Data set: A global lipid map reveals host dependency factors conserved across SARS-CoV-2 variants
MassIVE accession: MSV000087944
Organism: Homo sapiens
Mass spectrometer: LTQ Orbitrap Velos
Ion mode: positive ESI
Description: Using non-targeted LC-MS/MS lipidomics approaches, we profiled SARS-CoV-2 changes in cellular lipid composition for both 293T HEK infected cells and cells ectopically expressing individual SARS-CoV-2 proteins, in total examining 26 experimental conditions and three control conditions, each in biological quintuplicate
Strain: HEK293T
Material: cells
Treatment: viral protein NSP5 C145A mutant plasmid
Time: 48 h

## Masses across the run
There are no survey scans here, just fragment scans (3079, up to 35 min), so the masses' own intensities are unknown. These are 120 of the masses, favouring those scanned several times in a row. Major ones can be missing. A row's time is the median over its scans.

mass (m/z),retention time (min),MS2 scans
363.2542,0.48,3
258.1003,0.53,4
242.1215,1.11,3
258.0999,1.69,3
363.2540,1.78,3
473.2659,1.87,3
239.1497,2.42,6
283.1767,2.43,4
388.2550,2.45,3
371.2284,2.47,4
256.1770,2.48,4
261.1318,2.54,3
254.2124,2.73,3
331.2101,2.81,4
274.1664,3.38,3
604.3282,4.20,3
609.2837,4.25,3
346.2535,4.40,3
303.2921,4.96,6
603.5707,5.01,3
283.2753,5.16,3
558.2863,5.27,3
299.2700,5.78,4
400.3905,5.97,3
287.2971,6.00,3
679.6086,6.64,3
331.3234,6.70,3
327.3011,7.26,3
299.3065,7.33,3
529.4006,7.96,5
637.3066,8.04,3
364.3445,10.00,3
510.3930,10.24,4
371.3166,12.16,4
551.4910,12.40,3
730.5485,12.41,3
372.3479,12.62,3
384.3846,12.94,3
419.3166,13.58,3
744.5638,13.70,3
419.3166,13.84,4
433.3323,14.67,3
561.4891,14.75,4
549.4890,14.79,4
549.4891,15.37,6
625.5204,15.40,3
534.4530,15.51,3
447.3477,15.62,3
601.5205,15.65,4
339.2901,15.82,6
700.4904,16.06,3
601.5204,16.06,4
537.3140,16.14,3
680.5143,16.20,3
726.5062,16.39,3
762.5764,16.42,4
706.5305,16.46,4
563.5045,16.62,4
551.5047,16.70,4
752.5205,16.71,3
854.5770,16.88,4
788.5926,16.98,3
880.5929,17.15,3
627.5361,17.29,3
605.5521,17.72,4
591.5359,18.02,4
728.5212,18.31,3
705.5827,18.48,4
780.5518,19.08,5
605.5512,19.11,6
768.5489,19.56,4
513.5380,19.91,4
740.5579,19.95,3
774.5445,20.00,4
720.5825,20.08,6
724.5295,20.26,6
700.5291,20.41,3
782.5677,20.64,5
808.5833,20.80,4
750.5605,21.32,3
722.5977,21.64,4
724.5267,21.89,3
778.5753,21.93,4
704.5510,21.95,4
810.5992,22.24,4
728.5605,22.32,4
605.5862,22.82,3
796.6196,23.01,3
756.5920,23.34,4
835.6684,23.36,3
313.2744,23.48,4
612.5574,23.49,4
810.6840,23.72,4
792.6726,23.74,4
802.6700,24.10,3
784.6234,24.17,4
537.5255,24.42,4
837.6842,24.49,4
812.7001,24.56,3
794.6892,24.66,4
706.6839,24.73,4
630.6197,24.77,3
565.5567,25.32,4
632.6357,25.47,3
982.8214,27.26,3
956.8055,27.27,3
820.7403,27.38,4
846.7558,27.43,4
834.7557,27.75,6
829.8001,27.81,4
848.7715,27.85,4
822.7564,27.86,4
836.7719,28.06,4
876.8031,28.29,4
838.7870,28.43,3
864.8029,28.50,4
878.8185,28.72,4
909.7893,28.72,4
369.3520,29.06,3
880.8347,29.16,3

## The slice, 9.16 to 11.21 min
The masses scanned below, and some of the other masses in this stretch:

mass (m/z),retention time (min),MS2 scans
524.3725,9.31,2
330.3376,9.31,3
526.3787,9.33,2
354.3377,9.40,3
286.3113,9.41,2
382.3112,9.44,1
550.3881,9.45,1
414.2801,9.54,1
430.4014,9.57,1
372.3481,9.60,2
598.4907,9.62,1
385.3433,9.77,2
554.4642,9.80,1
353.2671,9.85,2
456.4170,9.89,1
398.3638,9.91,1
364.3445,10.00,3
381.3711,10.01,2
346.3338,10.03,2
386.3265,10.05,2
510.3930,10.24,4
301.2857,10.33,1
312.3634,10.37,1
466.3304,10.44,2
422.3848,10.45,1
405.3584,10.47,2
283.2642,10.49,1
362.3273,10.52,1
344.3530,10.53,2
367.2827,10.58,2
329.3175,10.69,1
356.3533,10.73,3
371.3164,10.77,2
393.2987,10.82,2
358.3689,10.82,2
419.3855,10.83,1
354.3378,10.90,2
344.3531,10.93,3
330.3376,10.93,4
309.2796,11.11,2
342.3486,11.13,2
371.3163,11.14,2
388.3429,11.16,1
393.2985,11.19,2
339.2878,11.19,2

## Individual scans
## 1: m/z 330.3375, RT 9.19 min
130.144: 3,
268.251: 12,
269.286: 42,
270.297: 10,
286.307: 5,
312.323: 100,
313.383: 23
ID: Ion formula probably C20H44NO2+.

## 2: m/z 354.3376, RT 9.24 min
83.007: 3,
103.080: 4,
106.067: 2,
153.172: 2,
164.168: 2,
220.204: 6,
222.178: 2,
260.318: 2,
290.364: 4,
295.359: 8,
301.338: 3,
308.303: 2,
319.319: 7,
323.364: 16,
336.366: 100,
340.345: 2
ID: Ion formula probably C22H44NO2+. A better scan would help confirm this. Some main peaks are unassigned, so the spectrum may be mixed.

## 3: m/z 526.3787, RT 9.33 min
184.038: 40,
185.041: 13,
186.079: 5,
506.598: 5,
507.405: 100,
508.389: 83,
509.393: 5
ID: Ion formula C26H55NO7P+; adduct and structure open. What was isolated is the M+2 isotope of that ion.

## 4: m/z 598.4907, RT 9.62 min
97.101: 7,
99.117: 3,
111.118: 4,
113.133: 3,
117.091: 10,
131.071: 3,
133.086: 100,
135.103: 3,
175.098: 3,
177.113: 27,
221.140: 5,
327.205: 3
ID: Ion C31H68NO9+, likely [M+NH4]+ of C31H64O9; structure open. Likely class: Organooxygen compounds.
Ranked candidates for C31H64O9 [M+NH4]+: 0.48 CCCCCCCCCCCCCCCOCCOCCOCCOCCOCCOCCOCCOCCO; 0.07 CC(C)CCCC(C)CCCC(C)CCOCCOCCOCCOCCOCCOCCOCCOCCO; 0.45 other
Assigned peaks: 117.091: C6H13O2+; 97.101: C7H13+

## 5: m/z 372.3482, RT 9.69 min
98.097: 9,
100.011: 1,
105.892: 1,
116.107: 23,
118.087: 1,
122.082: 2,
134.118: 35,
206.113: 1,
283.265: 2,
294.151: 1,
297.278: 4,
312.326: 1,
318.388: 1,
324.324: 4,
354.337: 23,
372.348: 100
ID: Ion C22H46NO3+, likely [M+H]+ of C22H45NO3; structure open.
Ranked candidates for C22H45NO3 [M+H]+: 0.47 N,N-bis(2-hydroxypropyl)hexadecanamide, CCCCCCCCCCCCCCCC(=O)N(CC(C)O)CC(C)O; 0.53 other
Assigned peaks: 372.348: C22H46NO3+ precursor; 354.337: C22H44NO2+ loss of H2O; 134.118: C6H16NO2+; 122.082: C4H12NO3+; 116.107: C6H14NO+; 98.097: C6H12N+

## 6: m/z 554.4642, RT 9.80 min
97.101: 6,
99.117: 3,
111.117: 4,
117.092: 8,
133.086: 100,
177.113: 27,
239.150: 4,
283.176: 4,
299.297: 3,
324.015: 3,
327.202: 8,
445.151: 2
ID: Ion C29H64NO8+, likely [M+NH4]+ of C29H60O8; structure open.
Ranked candidates for C29H60O8 [M+NH4]+: 0.53 CCCCCCCCCCCCCCCOCCOCCOCCOCCOCCOCCOCCO; 0.47 other
Assigned peaks: 327.202: C14H31O8+; 283.176: C12H27O7+; 117.092: C6H13O2+; 111.117: C8H15+; 97.101: C7H13+

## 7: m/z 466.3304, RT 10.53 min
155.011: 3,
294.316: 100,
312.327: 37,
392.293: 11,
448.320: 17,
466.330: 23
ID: Ion C23H49NO6P+, likely [M+H]+ of C23H48NO6P; structure open.
Assigned peaks: 466.330: C23H49NO6P+ precursor; 448.320: C23H47NO5P+ loss of H2O; 392.293: C20H43NO4P+ loss of C3H6O2; 312.327: C20H42NO+; 294.316: C20H40N+

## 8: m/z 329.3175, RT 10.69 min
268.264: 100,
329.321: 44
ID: Ion formula C19H41N2O2+; adduct and structure open.
Ranked candidates for C19H40N2O2 [M+H]+: 0.28 N,N-dimethyl-3-(tetradecanoylamino)propan-1-amine oxide, CCCCCCCCCCCCCC(=O)NCCC[N+](C)(C)[O-]; 0.72 other
Assigned peaks: 329.321: C19H41N2O2+ precursor; 268.264: C17H34NO+ loss of C2H7NO

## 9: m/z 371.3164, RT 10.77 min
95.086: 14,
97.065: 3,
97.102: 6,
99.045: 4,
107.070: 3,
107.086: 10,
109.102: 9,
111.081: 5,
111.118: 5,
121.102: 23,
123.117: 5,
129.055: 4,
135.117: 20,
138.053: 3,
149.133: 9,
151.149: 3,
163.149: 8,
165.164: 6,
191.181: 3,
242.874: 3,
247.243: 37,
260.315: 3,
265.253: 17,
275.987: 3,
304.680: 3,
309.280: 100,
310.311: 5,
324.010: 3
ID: Ion C22H43O4+, likely [M+H]+ of C22H42O4; structure open.
Ranked candidates for C22H42O4 [M+H]+: 0.48 2-(2-hydroxyethoxy)ethyl (Z)-octadec-9-enoate, CCCCCCCCC=CCCCCCCCC(=O)OCCOCCO; 0.52 other
Assigned peaks: 309.280: C20H37O2+ loss of C2H6O2; 265.253: C18H33O+; 165.164: C12H21+; 163.149: C12H19+; 149.133: C11H17+; 135.117: C10H15+; 129.055: C6H9O3+; 123.117: C9H15+; 121.102: C9H13+; 111.118: C8H15+; 111.081: C7H11O+; 109.102: C8H13+; 107.086: C8H11+; 99.045: C5H7O2+; 97.102: C7H13+; 95.086: C7H11+

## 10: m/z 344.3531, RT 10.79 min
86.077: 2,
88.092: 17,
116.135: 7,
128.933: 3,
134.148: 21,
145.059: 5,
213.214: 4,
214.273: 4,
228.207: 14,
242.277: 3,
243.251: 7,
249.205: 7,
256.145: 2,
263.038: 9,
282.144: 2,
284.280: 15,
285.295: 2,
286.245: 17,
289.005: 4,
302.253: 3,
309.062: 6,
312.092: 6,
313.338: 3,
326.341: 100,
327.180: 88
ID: Ion formula probably C21H46NO2+. Some main peaks are unassigned, so the spectrum may be mixed.

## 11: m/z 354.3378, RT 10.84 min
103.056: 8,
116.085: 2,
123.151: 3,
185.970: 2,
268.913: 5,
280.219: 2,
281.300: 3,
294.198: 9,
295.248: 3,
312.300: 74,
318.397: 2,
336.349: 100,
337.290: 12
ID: Ion formula probably C22H44NO2+. A better scan would help confirm this. Some main peaks are unassigned, so the spectrum may be mixed.

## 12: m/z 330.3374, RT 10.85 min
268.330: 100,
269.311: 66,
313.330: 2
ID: Ion formula C20H44NO2+; adduct and structure open. Some main peaks are unassigned, so the spectrum may be mixed.

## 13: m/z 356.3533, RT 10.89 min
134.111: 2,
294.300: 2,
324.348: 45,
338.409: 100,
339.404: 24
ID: Ion formula probably C22H46NO2+. Some main peaks are unassigned, so the spectrum may be mixed.

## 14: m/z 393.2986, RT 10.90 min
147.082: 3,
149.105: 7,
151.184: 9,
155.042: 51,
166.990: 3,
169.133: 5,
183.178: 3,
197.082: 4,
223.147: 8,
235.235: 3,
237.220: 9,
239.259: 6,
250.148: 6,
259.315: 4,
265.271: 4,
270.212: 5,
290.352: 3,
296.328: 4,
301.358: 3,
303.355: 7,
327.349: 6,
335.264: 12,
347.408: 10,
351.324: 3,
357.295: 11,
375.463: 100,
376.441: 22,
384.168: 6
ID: Appears at about the same time as scan 9, and the two masses fit one molecule, C22H42O4, as [M+H]+ there and [M+Na]+ here. That would make the ion C22H42NaO4+.

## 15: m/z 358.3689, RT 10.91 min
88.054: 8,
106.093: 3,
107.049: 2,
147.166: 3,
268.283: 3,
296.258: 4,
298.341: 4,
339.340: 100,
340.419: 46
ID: Ion formula probably C22H48NO2+.

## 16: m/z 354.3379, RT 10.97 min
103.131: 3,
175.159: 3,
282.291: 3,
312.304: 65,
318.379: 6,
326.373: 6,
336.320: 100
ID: Ion formula probably C22H44NO2+. A better scan would help confirm this. Some main peaks are unassigned, so the spectrum may be mixed.

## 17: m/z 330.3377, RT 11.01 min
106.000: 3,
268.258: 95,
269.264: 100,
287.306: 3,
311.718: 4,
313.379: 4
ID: Ion formula probably C20H44NO2+. A better scan would help confirm this. Some main peaks are unassigned, so the spectrum may be mixed.

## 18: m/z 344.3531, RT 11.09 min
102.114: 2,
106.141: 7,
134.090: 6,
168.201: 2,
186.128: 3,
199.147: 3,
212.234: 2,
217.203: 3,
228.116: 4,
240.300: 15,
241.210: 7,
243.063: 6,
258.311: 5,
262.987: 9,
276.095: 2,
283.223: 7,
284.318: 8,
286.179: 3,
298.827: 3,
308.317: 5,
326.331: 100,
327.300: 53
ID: Ion formula probably C21H46NO2+. A better scan would help confirm this. Some main peaks are unassigned, so the spectrum may be mixed.

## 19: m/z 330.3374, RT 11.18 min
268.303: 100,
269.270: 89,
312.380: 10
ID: Ion formula C20H44NO2+; adduct and structure open. A better scan would help confirm this. Some main peaks are unassigned, so the spectrum may be mixed.

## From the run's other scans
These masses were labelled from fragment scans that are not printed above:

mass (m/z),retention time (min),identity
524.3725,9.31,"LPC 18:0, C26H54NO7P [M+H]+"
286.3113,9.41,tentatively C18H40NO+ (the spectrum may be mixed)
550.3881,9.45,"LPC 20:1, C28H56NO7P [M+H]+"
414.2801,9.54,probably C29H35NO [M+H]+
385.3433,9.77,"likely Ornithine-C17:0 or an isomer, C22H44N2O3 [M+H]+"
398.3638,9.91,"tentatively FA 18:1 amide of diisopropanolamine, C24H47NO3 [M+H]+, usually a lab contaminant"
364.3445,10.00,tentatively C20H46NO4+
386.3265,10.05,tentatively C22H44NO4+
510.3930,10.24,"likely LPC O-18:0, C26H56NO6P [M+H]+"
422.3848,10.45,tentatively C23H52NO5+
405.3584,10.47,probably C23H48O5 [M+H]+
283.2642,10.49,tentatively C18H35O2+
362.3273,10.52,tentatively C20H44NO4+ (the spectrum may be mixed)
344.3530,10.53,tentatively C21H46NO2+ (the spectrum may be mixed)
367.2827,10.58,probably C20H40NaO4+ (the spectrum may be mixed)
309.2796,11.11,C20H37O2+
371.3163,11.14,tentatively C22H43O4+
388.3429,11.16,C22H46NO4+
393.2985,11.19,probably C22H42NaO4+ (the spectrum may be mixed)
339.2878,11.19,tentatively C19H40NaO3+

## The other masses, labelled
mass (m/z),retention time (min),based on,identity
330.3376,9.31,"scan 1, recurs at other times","tentatively C20H44NO2+ (perhaps background, or a peak's tail)"
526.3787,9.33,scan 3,perhaps an isotope peak of C26H55NO7P+
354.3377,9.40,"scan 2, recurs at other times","tentatively C22H44NO2+ (the spectrum may be mixed) (perhaps background, or a peak's tail)"
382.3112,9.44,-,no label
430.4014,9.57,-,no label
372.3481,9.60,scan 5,probably C22H45NO3 [M+H]+
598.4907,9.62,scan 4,probably C31H64O9 [M+NH4]+
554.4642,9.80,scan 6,probably C29H60O8 [M+NH4]+
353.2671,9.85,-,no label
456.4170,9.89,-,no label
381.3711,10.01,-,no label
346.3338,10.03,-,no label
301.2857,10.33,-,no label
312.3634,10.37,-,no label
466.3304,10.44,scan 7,probably C23H48NO6P [M+H]+
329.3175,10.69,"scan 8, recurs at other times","C19H41N2O2+ (perhaps background, or a peak's tail)"
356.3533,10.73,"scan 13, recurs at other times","tentatively C22H46NO2+ (the spectrum may be mixed) (perhaps background, or a peak's tail)"
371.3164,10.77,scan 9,probably C22H42O4 [M+H]+
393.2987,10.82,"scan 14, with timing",probably [M+Na]+ of the molecule that gives 371.3164 (C22H42O4)
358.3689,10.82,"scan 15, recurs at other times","tentatively C22H48NO2+ (perhaps background, or a peak's tail)"
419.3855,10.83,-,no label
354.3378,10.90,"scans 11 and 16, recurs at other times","tentatively C22H44NO2+ (the spectrum may be mixed) (perhaps background, or a peak's tail)"
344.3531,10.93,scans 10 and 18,tentatively C21H46NO2+ (the spectrum may be mixed)
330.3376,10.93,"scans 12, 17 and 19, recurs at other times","probably C20H44NO2+ (the spectrum may be mixed) (perhaps background, or a peak's tail)"
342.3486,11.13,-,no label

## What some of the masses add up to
- At 10.77 min, 2 masses probably come from one molecule, C22H42O4: 371.3164 [M+H]+ and 393.2987 [M+Na]+.